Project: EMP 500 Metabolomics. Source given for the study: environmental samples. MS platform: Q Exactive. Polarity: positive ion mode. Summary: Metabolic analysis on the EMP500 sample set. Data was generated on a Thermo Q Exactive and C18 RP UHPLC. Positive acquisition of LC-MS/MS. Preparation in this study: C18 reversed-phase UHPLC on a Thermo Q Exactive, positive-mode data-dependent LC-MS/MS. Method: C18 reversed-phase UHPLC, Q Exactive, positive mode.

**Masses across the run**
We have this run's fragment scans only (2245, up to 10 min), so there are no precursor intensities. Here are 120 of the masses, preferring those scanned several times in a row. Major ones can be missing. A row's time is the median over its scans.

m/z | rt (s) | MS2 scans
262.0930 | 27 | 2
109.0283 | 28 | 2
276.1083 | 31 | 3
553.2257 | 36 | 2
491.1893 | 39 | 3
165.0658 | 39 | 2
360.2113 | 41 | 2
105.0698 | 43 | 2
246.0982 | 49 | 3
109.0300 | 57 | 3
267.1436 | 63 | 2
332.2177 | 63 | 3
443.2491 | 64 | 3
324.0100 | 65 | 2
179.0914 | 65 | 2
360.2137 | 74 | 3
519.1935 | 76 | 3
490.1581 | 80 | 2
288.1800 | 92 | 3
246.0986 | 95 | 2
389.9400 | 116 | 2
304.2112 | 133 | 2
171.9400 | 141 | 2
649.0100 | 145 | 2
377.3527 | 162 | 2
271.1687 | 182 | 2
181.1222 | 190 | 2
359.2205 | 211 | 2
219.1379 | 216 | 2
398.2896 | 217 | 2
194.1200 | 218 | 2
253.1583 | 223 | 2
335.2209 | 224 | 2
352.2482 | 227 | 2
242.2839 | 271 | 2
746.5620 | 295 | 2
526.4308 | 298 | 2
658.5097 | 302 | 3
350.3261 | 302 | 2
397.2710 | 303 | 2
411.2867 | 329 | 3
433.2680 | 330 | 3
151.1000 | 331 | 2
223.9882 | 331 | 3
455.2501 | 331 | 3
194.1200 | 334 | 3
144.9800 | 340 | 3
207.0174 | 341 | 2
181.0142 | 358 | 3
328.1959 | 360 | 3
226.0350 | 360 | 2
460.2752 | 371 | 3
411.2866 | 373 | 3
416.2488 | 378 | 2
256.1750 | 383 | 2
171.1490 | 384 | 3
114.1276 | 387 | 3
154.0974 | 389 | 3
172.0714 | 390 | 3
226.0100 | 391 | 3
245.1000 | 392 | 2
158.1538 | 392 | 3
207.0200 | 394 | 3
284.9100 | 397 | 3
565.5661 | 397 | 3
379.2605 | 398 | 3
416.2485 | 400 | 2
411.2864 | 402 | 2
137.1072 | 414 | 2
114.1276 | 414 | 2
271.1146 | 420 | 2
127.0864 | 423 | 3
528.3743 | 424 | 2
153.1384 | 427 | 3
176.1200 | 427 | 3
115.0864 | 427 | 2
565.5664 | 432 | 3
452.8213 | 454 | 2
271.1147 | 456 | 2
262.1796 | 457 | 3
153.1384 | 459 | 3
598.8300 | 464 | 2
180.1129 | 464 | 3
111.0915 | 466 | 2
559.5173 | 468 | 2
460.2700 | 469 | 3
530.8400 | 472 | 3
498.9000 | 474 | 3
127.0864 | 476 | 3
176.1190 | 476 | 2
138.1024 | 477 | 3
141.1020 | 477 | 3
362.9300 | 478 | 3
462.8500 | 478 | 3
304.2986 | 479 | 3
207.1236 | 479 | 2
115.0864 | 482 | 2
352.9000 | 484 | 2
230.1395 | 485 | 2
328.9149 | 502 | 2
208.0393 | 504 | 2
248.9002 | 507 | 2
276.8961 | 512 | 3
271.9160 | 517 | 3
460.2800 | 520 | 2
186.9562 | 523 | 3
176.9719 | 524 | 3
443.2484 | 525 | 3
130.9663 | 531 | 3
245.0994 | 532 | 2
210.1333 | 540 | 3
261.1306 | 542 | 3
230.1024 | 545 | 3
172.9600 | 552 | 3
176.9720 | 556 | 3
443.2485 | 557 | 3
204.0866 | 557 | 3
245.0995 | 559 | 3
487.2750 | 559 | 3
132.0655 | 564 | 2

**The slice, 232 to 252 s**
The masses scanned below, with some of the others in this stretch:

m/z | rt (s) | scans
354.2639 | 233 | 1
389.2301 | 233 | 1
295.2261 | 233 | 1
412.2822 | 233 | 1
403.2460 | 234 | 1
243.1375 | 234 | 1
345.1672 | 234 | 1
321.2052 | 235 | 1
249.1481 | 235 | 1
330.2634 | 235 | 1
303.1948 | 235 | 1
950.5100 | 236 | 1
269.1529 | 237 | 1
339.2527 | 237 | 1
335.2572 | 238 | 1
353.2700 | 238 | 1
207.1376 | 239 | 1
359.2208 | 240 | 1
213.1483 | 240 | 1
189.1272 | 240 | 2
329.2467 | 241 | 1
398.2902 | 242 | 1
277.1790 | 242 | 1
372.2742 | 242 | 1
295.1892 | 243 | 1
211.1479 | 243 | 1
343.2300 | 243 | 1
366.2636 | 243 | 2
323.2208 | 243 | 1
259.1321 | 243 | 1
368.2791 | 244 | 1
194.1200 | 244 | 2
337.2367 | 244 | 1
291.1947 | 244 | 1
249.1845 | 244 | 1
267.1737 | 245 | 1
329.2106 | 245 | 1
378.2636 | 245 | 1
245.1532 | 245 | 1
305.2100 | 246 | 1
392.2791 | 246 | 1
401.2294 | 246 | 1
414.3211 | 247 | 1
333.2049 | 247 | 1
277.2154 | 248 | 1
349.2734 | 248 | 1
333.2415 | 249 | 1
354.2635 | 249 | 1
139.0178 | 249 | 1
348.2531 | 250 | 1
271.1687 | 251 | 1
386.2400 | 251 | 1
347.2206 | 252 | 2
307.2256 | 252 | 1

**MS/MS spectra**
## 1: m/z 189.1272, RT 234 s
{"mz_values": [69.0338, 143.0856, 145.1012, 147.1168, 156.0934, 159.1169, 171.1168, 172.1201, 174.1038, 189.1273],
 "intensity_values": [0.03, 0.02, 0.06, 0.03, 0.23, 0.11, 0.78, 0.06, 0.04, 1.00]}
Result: The ion is C13H17O+.
Peak assignments:
  145.1012 = C11H13+ loss of C2H4O
  156.0934 = C12H12+•
  159.1169 = C12H15+ loss of CH2O
  171.1168 = C13H15+ loss of H2O
  189.1273 = precursor

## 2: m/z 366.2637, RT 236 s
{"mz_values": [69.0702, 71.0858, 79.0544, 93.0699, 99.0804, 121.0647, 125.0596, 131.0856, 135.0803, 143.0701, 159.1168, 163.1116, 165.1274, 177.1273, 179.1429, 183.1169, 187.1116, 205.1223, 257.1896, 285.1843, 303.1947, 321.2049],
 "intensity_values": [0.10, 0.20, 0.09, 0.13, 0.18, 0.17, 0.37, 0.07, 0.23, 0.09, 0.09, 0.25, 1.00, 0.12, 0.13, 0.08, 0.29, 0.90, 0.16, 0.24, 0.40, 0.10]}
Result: The ion is C21H36NO4+.
Peak assignments:
  69.0702 = C5H9+
  71.0858 = C5H11+
  79.0544 = C6H7+
  93.0699 = C7H9+
  99.0804 = C6H11O+
  121.0647 = C8H9O+
  125.0596 = C7H9O2+
  131.0856 = C10H11+
  135.0803 = C9H11O+
  143.0701 = C7H11O3+
  159.1168 = C12H15+
  163.1116 = C11H15O+
  165.1274 = C11H17O+
  177.1273 = C12H17O+
  179.1429 = C12H19O+
  183.1169 = C14H15+
  187.1116 = C13H15O+
  205.1223 = C13H17O2+
  257.1896 = C18H25O+
  285.1843 = C19H25O2+
  303.1947 = C19H27O3+
  321.2049 = C19H29O4+ loss of C2H7N

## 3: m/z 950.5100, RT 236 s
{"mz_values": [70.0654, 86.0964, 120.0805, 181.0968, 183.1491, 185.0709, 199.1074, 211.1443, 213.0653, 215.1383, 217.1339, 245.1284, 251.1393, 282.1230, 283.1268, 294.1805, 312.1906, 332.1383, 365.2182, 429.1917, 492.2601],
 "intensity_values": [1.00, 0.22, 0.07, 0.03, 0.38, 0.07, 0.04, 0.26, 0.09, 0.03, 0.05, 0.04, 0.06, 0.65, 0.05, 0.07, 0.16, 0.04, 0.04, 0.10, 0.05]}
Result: Tentative composition C51H68N9O9+. Likely class: Carboxylic acids and derivatives.
Peak assignments:
  70.0654 = C4H8N+
  86.0964 = C5H12N+
  120.0805 = C8H10N+
  183.1491 = C10H19N2O+
  185.0709 = C11H9N2O+
  211.1443 = C11H19N2O2+
  213.0653 = C12H9N2O2+
  217.1339 = C13H17N2O+
  251.1393 = C13H19N2O3+
  282.1230 = C16H16N3O2+
  294.1805 = C15H24N3O3+

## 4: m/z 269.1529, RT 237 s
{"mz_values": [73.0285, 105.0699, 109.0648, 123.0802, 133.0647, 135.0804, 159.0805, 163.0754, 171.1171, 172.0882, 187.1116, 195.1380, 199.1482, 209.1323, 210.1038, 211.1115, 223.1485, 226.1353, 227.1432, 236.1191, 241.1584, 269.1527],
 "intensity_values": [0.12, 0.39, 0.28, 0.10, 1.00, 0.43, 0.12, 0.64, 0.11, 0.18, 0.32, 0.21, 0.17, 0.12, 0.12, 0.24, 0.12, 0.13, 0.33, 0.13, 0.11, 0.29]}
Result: The ion is C18H21O2+.
Peak assignments:
  73.0285 = C3H5O2+
  105.0699 = C8H9+
  109.0648 = C7H9O+
  123.0802 = C8H11O+
  133.0647 = C9H9O+
  135.0804 = C9H11O+
  159.0805 = C11H11O+
  163.0754 = C10H11O2+
  171.1171 = C13H15+ loss of C5H6O2
  172.0882 = C12H12O+•
  187.1116 = C13H15O+ loss of C5H6O
  199.1482 = C15H19+ loss of C3H2O2
  209.1323 = C16H17+ loss of C2H4O2
  210.1038 = C15H14O+•
  211.1115 = C15H15O+ loss of C3H6O
  223.1485 = C17H19+ loss of CH2O2
  226.1353 = C16H18O+•
  227.1432 = C16H19O+ loss of C2H2O
  236.1191 = C17H16O+•
  241.1584 = C17H21O+ loss of CO
  269.1527 = precursor

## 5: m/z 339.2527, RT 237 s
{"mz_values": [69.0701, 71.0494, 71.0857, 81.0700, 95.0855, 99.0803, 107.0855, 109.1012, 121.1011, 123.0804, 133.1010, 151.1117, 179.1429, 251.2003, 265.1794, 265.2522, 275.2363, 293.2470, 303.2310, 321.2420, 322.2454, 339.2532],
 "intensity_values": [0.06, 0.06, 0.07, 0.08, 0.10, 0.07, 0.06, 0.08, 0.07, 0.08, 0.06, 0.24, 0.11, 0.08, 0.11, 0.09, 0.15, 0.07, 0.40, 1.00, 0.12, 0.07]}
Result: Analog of FA 18:2;O; mass difference +42.0106, +C2H2O. Formula C20H34O4, [M+H]+. The link is tentative.
Peak assignments:
  81.0700 = C6H9+
  95.0855 = C7H11+
  99.0803 = C6H11O+
  107.0855 = C8H11+
  109.1012 = C8H13+
  121.1011 = C9H13+
  123.0804 = C8H11O+
  133.1010 = C10H13+
  151.1117 = C10H15O+
  179.1429 = C12H19O+
  265.1794 = C16H25O3+ loss of C4H10O
  275.2363 = C19H31O+ loss of CH2O2 + H2O
  293.2470 = C19H33O2+ loss of CH2O2
  303.2310 = C20H31O2+ loss of 2 H2O
  321.2420 = C20H33O3+ loss of H2O
  339.2532 = precursor

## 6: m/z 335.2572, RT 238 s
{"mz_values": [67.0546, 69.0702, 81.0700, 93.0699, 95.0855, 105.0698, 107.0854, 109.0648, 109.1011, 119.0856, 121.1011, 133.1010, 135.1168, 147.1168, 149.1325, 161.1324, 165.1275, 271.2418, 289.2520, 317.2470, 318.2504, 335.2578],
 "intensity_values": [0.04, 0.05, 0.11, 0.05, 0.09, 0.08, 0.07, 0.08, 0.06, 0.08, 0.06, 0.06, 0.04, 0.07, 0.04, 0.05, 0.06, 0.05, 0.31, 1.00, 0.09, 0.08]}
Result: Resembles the [M+H-2H2O]+ spectrum of FA 18:2;O3 (m/z 293.2111); the precursor differs by +C3H6. That gives C21H35O3+. Probably C3H6 more (longer chain); the site is not known. The link is tentative.
Peak assignments:
  67.0546 = C5H7+
  69.0702 = C5H9+
  81.0700 = C6H9+
  93.0699 = C7H9+
  95.0855 = C7H11+
  105.0698 = C8H9+
  107.0854 = C8H11+
  109.0648 = C7H9O+
  109.1011 = C8H13+
  119.0856 = C9H11+
  121.1011 = C9H13+
  133.1010 = C10H13+
  135.1168 = C10H15+
  147.1168 = C11H15+
  149.1325 = C11H17+
  161.1324 = C12H17+
  165.1275 = C11H17O+
  271.2418 = C20H31+ loss of CH2O2 + H2O
  289.2520 = C20H33O+ loss of CH2O2
  317.2470 = C21H33O2+ loss of H2O
  335.2578 = precursor

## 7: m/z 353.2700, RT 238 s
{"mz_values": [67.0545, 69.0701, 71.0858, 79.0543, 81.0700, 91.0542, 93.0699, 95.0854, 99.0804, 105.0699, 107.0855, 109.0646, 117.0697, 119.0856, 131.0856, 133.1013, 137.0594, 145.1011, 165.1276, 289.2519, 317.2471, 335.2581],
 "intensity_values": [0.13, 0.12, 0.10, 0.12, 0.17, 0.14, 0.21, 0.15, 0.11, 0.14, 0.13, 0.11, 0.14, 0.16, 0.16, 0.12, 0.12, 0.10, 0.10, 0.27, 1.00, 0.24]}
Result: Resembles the [M+H-H2O]+ spectrum of FA 18:2;O3 (m/z 311.2217); the precursor differs by +C3H6. That gives C21H37O4+. Probably C3H6 more (longer chain); the site is not known. The link is tentative.
Peak assignments:
  67.0545 = C5H7+
  69.0701 = C5H9+
  79.0543 = C6H7+
  81.0700 = C6H9+
  91.0542 = C7H7+
  93.0699 = C7H9+
  95.0854 = C7H11+
  105.0699 = C8H9+
  107.0855 = C8H11+
  109.0646 = C7H9O+
  117.0697 = C9H9+
  119.0856 = C9H11+
  131.0856 = C10H11+
  133.1013 = C10H13+
  145.1011 = C11H13+
  165.1276 = C11H17O+
  317.2471 = C21H33O2+ loss of 2 H2O
  335.2581 = C21H35O3+ loss of H2O

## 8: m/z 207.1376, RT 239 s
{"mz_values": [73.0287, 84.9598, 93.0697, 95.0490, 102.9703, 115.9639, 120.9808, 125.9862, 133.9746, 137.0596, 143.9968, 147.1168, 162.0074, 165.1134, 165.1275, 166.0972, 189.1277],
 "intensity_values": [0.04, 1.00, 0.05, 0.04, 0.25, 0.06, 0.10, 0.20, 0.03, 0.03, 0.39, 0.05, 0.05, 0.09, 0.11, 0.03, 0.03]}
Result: C13H19O2+; most likely C13H18O2 as [M+H]+. No structure assigned. Some main peaks are unassigned, so the spectrum may be mixed.

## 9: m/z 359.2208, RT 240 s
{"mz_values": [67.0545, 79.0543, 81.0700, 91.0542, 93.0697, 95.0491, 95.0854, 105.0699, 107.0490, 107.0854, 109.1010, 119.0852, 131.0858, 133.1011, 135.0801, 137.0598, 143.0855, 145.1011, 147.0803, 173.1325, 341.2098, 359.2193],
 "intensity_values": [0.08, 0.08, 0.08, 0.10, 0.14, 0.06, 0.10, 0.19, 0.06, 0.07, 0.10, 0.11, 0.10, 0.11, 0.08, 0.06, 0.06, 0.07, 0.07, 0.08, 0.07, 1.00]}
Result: C22H30O4, [M+H]+: Canrenoic acid or an isomer (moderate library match). C1CC2C3C=CC4=CC(=O)CCC4(C)C3CCC2(C)C1(O)CCC(=O)O. (Steroids and steroid derivatives).
Peak assignments:
  67.0545 = C5H7+
  79.0543 = C6H7+
  81.0700 = C6H9+
  91.0542 = C7H7+
  93.0697 = C7H9+
  95.0491 = C6H7O+
  95.0854 = C7H11+
  105.0699 = C8H9+
  107.0490 = C7H7O+
  107.0854 = C8H11+
  119.0852 = C9H11+
  131.0858 = C10H11+
  133.1011 = C10H13+
  135.0801 = C9H11O+
  143.0855 = C11H11+
  145.1011 = C11H13+
  147.0803 = C10H11O+
  359.2193 = precursor

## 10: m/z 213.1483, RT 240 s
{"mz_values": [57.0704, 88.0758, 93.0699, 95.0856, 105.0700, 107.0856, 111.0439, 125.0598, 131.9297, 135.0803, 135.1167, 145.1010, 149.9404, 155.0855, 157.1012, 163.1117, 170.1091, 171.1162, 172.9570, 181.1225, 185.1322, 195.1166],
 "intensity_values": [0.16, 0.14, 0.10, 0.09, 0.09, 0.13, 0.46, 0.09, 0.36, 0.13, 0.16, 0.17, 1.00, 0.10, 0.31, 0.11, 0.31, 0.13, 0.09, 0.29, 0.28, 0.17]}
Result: The ion is C12H21O3+. A better scan would help confirm this.

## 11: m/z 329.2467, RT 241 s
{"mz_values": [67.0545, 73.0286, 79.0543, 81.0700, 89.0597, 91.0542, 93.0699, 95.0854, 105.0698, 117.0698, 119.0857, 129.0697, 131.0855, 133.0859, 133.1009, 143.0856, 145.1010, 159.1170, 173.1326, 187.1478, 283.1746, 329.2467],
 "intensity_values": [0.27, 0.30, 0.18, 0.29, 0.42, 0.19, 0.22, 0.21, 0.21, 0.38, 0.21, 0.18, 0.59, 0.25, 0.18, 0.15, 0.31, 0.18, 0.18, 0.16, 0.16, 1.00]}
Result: The ion is C22H33O2+.
Peak assignments:
  67.0545 = C5H7+
  73.0286 = C3H5O2+
  79.0543 = C6H7+
  81.0700 = C6H9+
  91.0542 = C7H7+
  93.0699 = C7H9+
  95.0854 = C7H11+
  105.0698 = C8H9+
  117.0698 = C9H9+
  119.0857 = C9H11+
  129.0697 = C10H9+
  131.0855 = C10H11+
  133.1009 = C10H13+
  143.0856 = C11H11+
  145.1010 = C11H13+
  159.1170 = C12H15+
  173.1326 = C13H17+
  187.1478 = C14H19+
  329.2467 = precursor

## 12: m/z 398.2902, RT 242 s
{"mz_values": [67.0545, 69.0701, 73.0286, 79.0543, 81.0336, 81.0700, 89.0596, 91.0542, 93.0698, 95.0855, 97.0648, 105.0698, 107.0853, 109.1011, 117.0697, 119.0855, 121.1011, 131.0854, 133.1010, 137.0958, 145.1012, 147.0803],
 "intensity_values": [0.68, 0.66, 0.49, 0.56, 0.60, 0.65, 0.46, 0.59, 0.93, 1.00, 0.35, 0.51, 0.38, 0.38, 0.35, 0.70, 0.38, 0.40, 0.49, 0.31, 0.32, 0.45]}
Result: C22H40NO5+; most likely C22H36O5 as [M+NH4]+. No structure assigned.
Peak assignments:
  67.0545 = C5H7+
  69.0701 = C5H9+
  73.0286 = C3H5O2+
  79.0543 = C6H7+
  81.0336 = C5H5O+
  81.0700 = C6H9+
  91.0542 = C7H7+
  93.0698 = C7H9+
  95.0855 = C7H11+
  97.0648 = C6H9O+
  105.0698 = C8H9+
  107.0853 = C8H11+
  109.1011 = C8H13+
  117.0697 = C9H9+
  119.0855 = C9H11+
  121.1011 = C9H13+
  131.0854 = C10H11+
  133.1010 = C10H13+
  137.0958 = C9H13O+
  145.1012 = C11H13+
  147.0803 = C10H11O+

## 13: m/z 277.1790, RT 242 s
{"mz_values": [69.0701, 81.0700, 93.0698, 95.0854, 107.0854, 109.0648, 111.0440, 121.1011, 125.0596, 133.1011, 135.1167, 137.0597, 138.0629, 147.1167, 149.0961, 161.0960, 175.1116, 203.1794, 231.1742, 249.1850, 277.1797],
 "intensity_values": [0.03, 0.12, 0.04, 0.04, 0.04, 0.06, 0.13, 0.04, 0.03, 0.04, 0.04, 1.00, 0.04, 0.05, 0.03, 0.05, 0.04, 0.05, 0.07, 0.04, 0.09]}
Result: The ion is C17H25O3+.
Peak assignments:
  81.0700 = C6H9+
  95.0854 = C7H11+
  109.0648 = C7H9O+
  111.0440 = C6H7O2+
  121.1011 = C9H13+
  135.1167 = C10H15+
  137.0597 = C8H9O2+
  147.1167 = C11H15+
  161.0960 = C11H13O+
  175.1116 = C12H15O+
  203.1794 = C15H23+ loss of C2H2O3
  231.1742 = C16H23O+ loss of CH2O2
  277.1797 = precursor

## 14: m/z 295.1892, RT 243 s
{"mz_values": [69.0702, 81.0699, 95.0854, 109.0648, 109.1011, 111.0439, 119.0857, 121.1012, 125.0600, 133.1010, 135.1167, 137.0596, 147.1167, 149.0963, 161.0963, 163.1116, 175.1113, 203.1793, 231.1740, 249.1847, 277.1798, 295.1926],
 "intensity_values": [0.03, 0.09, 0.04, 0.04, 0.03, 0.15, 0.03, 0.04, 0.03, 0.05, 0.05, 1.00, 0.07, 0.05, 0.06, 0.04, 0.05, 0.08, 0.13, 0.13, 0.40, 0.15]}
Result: The ion is C17H27O4+.
Peak assignments:
  81.0699 = C6H9+
  95.0854 = C7H11+
  109.0648 = C7H9O+
  111.0439 = C6H7O2+
  121.1012 = C9H13+
  133.1010 = C10H13+
  135.1167 = C10H15+
  137.0596 = C8H9O2+
  147.1167 = C11H15+
  149.0963 = C10H13O+
  161.0963 = C11H13O+
  175.1113 = C12H15O+
  203.1793 = C15H23+ loss of C2H4O4
  231.1740 = C16H23O+ loss of CH2O2 + H2O
  249.1847 = C16H25O2+ loss of CH2O2
  277.1798 = C17H25O3+ loss of H2O
  295.1926 = precursor

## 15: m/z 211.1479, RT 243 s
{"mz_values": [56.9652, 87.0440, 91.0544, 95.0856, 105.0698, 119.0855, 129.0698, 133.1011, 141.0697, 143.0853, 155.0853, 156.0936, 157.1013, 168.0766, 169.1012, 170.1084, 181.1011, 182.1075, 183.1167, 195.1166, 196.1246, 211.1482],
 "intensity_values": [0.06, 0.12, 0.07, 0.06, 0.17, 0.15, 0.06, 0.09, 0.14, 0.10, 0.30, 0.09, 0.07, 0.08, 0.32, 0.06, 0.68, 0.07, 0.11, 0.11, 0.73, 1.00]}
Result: The ion is C16H19+.
Peak assignments:
  91.0544 = C7H7+
  95.0856 = C7H11+
  105.0698 = C8H9+
  119.0855 = C9H11+ loss of C7H8
  129.0698 = C10H9+ loss of C6H10
  133.1011 = C10H13+ loss of C6H6
  141.0697 = C11H9+ loss of C5H10
  143.0853 = C11H11+ loss of C5H8
  155.0853 = C12H11+ loss of C4H8
  156.0936 = C12H12+•
  157.1013 = C12H13+ loss of C4H6
  169.1012 = C13H13+ loss of C3H6
  181.1011 = C14H13+ loss of C2H6
  183.1167 = C14H15+ loss of C2H4
  195.1166 = C15H15+ loss of CH4
  196.1246 = C15H16+•
  211.1482 = precursor

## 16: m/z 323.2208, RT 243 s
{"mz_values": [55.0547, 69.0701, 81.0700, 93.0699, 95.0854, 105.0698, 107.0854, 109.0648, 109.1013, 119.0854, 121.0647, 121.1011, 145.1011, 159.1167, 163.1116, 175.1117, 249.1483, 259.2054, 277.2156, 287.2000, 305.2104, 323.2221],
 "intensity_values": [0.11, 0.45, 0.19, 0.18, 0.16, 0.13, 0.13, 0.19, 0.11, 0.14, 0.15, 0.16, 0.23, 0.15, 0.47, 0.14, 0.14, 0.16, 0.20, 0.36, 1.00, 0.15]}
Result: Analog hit: FA 18:2;O3 | [M+H-2H2O]+ | delta +30.0106 | +CH2O. That gives C19H31O4+. The link is tentative.
Peak assignments:
  55.0547 = C4H7+
  69.0701 = C5H9+
  81.0700 = C6H9+
  93.0699 = C7H9+
  95.0854 = C7H11+
  105.0698 = C8H9+
  107.0854 = C8H11+
  109.0648 = C7H9O+
  109.1013 = C8H13+
  119.0854 = C9H11+
  121.0647 = C8H9O+
  121.1011 = C9H13+
  145.1011 = C11H13+
  159.1167 = C12H15+
  163.1116 = C11H15O+
  175.1117 = C12H15O+
  259.2054 = C18H27O+ loss of CH2O2 + H2O
  277.2156 = C18H29O2+ loss of CH2O2
  287.2000 = C19H27O2+ loss of 2 H2O
  305.2104 = C19H29O3+ loss of H2O
  323.2221 = precursor

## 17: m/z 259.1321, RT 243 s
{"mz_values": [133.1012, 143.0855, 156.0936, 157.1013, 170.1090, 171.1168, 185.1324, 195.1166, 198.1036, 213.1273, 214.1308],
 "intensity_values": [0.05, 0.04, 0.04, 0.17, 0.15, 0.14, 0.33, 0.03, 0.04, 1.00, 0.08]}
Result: The ion is C16H19O3+.
Peak assignments:
  133.1012 = C10H13+
  157.1013 = C12H13+
  170.1090 = C13H14+•
  171.1168 = C13H15+ loss of C3H4O3
  185.1324 = C14H17+ loss of C2H2O3
  213.1273 = C15H17O+ loss of CH2O2

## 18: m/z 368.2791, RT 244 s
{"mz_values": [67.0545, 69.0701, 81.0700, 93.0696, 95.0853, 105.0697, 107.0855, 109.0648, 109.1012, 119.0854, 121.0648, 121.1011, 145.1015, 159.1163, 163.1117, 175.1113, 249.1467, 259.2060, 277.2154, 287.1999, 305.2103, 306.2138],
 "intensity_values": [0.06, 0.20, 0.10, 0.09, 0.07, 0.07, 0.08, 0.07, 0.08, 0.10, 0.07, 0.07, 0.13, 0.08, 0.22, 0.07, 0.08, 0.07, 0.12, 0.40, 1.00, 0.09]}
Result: C21H38NO4+; most likely C21H34O4 as [M+NH4]+. No structure assigned.
Peak assignments:
  67.0545 = C5H7+
  69.0701 = C5H9+
  81.0700 = C6H9+
  93.0696 = C7H9+
  95.0853 = C7H11+
  105.0697 = C8H9+
  107.0855 = C8H11+
  109.0648 = C7H9O+
  109.1012 = C8H13+
  119.0854 = C9H11+
  121.0648 = C8H9O+
  121.1011 = C9H13+
  145.1015 = C11H13+
  159.1163 = C12H15+
  163.1117 = C11H15O+
  175.1113 = C12H15O+
  259.2060 = C18H27O+
  277.2154 = C18H29O2+ loss of C3H9NO2
  287.1999 = C19H27O2+
  305.2103 = C19H29O3+

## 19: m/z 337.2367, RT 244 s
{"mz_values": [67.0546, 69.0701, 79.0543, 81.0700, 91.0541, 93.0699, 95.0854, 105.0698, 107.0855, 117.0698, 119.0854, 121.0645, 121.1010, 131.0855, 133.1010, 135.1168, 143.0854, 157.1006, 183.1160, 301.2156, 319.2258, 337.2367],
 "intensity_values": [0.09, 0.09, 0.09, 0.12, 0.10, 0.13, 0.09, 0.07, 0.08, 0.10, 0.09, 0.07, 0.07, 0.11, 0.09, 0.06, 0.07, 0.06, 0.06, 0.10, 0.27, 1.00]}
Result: The ion is C20H33O4+.
Peak assignments:
  67.0546 = C5H7+
  69.0701 = C5H9+
  79.0543 = C6H7+
  81.0700 = C6H9+
  91.0541 = C7H7+
  93.0699 = C7H9+
  95.0854 = C7H11+
  105.0698 = C8H9+
  107.0855 = C8H11+
  117.0698 = C9H9+
  119.0854 = C9H11+
  121.0645 = C8H9O+
  121.1010 = C9H13+
  131.0855 = C10H11+
  133.1010 = C10H13+
  135.1168 = C10H15+
  143.0854 = C11H11+
  157.1006 = C12H13+
  183.1160 = C14H15+
  301.2156 = C20H29O2+ loss of 2 H2O
  319.2258 = C20H31O3+ loss of H2O
  337.2367 = precursor

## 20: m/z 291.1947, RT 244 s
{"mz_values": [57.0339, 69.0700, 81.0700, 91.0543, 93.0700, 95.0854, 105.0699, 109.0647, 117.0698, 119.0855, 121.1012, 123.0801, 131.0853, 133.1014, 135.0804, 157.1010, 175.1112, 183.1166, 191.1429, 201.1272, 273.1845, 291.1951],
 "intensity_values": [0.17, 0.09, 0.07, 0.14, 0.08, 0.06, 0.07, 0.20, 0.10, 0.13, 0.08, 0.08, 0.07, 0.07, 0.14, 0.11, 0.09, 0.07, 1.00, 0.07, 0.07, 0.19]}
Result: The ion is C18H27O3+.
Peak assignments:
  57.0339 = C3H5O+
  69.0700 = C5H9+
  81.0700 = C6H9+
  91.0543 = C7H7+
  93.0700 = C7H9+
  95.0854 = C7H11+
  105.0699 = C8H9+
  109.0647 = C7H9O+
  117.0698 = C9H9+
  119.0855 = C9H11+
  121.1012 = C9H13+
  123.0801 = C8H11O+
  131.0853 = C10H11+
  133.1014 = C10H13+
  135.0804 = C9H11O+
  157.1010 = C12H13+
  175.1112 = C12H15O+
  191.1429 = C13H19O+
  201.1272 = C14H17O+ loss of C4H10O2
  273.1845 = C18H25O2+ loss of H2O
  291.1951 = precursor

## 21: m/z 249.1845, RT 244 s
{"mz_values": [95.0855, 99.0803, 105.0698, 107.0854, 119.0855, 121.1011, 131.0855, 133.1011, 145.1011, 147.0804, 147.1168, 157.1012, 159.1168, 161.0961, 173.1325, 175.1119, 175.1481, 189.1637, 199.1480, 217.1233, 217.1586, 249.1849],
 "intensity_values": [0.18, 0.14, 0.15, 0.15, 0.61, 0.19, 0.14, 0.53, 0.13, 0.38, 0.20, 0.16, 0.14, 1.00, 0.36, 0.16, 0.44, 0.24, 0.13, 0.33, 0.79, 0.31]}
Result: The ion is C16H25O2+.
Peak assignments:
  95.0855 = C7H11+
  99.0803 = C6H11O+
  105.0698 = C8H9+
  107.0854 = C8H11+
  119.0855 = C9H11+
  121.1011 = C9H13+
  131.0855 = C10H11+
  133.1011 = C10H13+
  145.1011 = C11H13+
  147.0804 = C10H11O+
  147.1168 = C11H15+
  159.1168 = C12H15+ loss of C4H10O2
  161.0961 = C11H13O+ loss of C5H12O
  173.1325 = C13H17+ loss of C3H8O2
  175.1119 = C12H15O+ loss of C4H10O
  175.1481 = C13H19+ loss of C3H6O2
  189.1637 = C14H21+ loss of C2H4O2
  199.1480 = C15H19+
  217.1586 = C15H21O+ loss of CH4O
  249.1849 = precursor

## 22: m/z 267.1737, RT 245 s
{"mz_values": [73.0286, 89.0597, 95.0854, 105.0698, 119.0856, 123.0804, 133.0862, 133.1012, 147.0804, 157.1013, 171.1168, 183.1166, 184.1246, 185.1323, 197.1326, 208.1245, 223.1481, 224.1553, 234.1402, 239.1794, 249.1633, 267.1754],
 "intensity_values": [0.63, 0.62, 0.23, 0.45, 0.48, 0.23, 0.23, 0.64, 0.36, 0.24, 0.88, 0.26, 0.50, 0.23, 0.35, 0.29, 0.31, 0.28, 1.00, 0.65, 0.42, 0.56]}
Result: The ion is C19H23O+.
Peak assignments:
  95.0854 = C7H11+
  105.0698 = C8H9+
  119.0856 = C9H11+
  123.0804 = C8H11O+
  133.1012 = C10H13+
  147.0804 = C10H11O+
  157.1013 = C12H13+
  171.1168 = C13H15+ loss of C6H8O
  183.1166 = C14H15+ loss of C5H8O
  184.1246 = C14H16+•
  185.1323 = C14H17+ loss of C5H6O
  197.1326 = C15H17+ loss of C4H6O
  208.1245 = C16H16+•
  223.1481 = C17H19+ loss of C2H4O
  224.1553 = C17H20+•
  234.1402 = C18H18+•
  239.1794 = C18H23+ loss of CO
  249.1633 = C19H21+ loss of H2O
  267.1754 = precursor

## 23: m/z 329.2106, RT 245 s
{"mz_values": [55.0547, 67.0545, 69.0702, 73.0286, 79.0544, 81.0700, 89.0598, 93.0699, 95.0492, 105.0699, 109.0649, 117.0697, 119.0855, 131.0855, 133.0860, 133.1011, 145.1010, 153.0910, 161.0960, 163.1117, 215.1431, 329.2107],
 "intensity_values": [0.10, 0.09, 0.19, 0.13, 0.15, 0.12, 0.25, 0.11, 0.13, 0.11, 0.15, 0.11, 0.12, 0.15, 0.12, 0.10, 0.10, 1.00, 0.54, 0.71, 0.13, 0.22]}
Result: The ion is C21H29O3+.
Peak assignments:
  55.0547 = C4H7+
  67.0545 = C5H7+
  69.0702 = C5H9+
  73.0286 = C3H5O2+
  79.0544 = C6H7+
  81.0700 = C6H9+
  93.0699 = C7H9+
  95.0492 = C6H7O+
  105.0699 = C8H9+
  109.0649 = C7H9O+
  117.0697 = C9H9+
  119.0855 = C9H11+
  131.0855 = C10H11+
  133.1011 = C10H13+
  145.1010 = C11H13+
  153.0910 = C9H13O2+
  161.0960 = C11H13O+
  163.1117 = C11H15O+
  215.1431 = C15H19O+
  329.2107 = precursor

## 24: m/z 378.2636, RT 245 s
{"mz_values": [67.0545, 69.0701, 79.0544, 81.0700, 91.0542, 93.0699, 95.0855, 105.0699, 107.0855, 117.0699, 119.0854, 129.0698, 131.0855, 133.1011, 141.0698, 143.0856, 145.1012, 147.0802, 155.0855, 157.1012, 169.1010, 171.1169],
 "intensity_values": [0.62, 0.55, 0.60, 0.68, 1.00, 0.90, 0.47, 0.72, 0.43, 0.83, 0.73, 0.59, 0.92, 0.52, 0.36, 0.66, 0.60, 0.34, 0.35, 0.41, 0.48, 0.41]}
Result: The ion is C22H36NO4+.
Peak assignments:
  67.0545 = C5H7+
  69.0701 = C5H9+
  79.0544 = C6H7+
  81.0700 = C6H9+
  91.0542 = C7H7+
  93.0699 = C7H9+
  95.0855 = C7H11+
  105.0699 = C8H9+
  107.0855 = C8H11+
  117.0699 = C9H9+
  119.0854 = C9H11+
  129.0698 = C10H9+
  131.0855 = C10H11+
  133.1011 = C10H13+
  141.0698 = C11H9+
  143.0856 = C11H11+
  145.1012 = C11H13+
  147.0802 = C10H11O+
  155.0855 = C12H11+
  157.1012 = C12H13+
  169.1010 = C13H13+
  171.1169 = C13H15+

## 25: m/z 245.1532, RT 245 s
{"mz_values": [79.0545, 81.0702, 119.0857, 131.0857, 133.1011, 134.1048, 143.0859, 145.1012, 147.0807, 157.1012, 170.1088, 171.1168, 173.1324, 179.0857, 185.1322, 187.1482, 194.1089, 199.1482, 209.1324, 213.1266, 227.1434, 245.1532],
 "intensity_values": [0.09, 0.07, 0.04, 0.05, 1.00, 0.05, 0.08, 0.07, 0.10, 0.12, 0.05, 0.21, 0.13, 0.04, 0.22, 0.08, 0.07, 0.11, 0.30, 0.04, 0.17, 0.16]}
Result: The ion is C16H21O2+.
Peak assignments:
  79.0545 = C6H7+
  81.0702 = C6H9+
  119.0857 = C9H11+
  131.0857 = C10H11+
  133.1011 = C10H13+
  143.0859 = C11H11+
  145.1012 = C11H13+
  147.0807 = C10H11O+ loss of C6H10O
  157.1012 = C12H13+ loss of C4H8O2
  171.1168 = C13H15+ loss of C3H6O2
  173.1324 = C13H17+ loss of C3H4O2
  179.0857 = C14H11+
  185.1322 = C14H17+ loss of C2H4O2
  187.1482 = C14H19+ loss of C2H2O2
  199.1482 = C15H19+ loss of CH2O2
  209.1324 = C16H17+ loss of 2 H2O
  213.1266 = C15H17O+ loss of CH4O
  227.1434 = C16H19O+ loss of H2O
  245.1532 = precursor

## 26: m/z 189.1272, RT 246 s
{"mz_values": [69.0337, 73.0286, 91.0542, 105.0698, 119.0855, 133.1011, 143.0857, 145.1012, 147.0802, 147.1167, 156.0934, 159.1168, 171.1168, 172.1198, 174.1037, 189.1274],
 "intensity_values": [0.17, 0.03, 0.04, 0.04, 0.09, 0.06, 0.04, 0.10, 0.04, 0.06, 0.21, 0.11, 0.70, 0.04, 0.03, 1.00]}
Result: The ion is C13H17O+.
Peak assignments:
  69.0337 = C4H5O+
  91.0542 = C7H7+ loss of C6H10O
  105.0698 = C8H9+ loss of C5H8O
  119.0855 = C9H11+ loss of C4H6O
  133.1011 = C10H13+ loss of C3H4O
  143.0857 = C11H11+ loss of C2H6O
  145.1012 = C11H13+ loss of C2H4O
  147.0802 = C10H11O+ loss of C3H6
  147.1167 = C11H15+ loss of C2H2O
  156.0934 = C12H12+•
  159.1168 = C12H15+ loss of CH2O
  171.1168 = C13H15+ loss of H2O
  189.1274 = precursor

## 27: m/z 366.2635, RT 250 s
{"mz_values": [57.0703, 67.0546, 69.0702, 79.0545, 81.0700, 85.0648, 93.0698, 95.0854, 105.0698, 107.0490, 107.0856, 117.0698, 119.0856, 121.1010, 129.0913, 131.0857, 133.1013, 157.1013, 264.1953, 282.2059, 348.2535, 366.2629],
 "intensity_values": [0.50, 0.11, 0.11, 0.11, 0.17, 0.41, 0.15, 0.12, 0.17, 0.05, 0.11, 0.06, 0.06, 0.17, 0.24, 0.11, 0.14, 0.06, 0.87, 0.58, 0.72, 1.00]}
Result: C21H36NO4+; most likely C21H35NO4 as [M+H]+. No structure assigned.
Peak assignments:
  57.0703 = C4H9+
  67.0546 = C5H7+
  69.0702 = C5H9+
  79.0545 = C6H7+
  81.0700 = C6H9+
  85.0648 = C5H9O+
  93.0698 = C7H9+
  95.0854 = C7H11+
  105.0698 = C8H9+
  107.0490 = C7H7O+
  107.0856 = C8H11+
  117.0698 = C9H9+
  119.0856 = C9H11+
  121.1010 = C9H13+
  129.0913 = C7H13O2+
  131.0857 = C10H11+
  133.1013 = C10H13+
  157.1013 = C12H13+
  264.1953 = C16H26NO2+
  282.2059 = C16H28NO3+ loss of C5H8O
  348.2535 = C21H34NO3+ loss of H2O
  366.2629 = precursor

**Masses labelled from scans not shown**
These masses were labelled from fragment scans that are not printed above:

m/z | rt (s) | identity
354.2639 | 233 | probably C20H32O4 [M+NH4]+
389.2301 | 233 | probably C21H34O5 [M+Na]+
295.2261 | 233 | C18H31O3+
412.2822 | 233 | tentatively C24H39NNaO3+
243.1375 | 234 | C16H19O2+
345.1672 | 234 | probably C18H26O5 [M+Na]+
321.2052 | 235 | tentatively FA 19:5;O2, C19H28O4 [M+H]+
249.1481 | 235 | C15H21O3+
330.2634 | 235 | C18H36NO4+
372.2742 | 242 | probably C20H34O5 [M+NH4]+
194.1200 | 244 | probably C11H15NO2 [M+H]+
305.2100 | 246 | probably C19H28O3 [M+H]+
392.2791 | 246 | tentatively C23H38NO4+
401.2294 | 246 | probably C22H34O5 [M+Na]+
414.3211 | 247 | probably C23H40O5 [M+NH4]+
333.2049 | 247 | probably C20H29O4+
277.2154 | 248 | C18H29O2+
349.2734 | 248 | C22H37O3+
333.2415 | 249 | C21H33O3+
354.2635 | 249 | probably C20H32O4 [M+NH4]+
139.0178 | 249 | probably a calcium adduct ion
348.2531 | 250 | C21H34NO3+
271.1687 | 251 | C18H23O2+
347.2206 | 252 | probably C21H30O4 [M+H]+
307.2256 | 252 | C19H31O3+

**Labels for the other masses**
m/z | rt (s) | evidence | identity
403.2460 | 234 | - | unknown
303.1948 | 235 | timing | probably [M+H-H2O]+ of the molecule that gives 321.2052 (tentatively FA 19:5;O2)
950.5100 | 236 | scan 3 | tentatively C51H68N9O9+
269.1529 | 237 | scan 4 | C18H21O2+
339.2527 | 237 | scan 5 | probably C20H34O4 [M+H]+
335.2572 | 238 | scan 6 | C21H35O3+
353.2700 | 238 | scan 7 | C21H37O4+
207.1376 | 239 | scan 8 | probably C13H18O2 [M+H]+ (the spectrum may be mixed)
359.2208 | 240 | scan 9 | tentatively Canrenoic acid or an isomer, C22H30O4 [M+H]+
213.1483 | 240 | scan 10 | probably C12H21O3+
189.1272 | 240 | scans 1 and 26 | C13H17O+
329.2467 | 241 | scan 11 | C22H33O2+
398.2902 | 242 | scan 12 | probably C22H36O5 [M+NH4]+
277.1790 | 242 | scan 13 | C17H25O3+
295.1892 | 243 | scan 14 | C17H27O4+
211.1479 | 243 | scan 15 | C16H19+
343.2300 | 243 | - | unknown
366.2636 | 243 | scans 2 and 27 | probably C21H35NO4 [M+H]+
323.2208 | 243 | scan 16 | C19H31O4+
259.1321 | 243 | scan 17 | C16H19O3+
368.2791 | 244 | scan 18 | probably C21H34O4 [M+NH4]+
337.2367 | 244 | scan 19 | C20H33O4+
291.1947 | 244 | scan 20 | C18H27O3+
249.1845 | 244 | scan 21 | C16H25O2+
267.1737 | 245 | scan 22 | C19H23O+
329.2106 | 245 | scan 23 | C21H29O3+
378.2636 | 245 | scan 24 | C22H36NO4+
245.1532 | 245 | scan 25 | C16H21O2+
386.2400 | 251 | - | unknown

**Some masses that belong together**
- At 235 s, 2 masses probably come from one molecule, tentatively FA 19:5;O2 (C19H28O4): 321.2052 [M+H]+ and 303.1948 [M+H-H2O]+.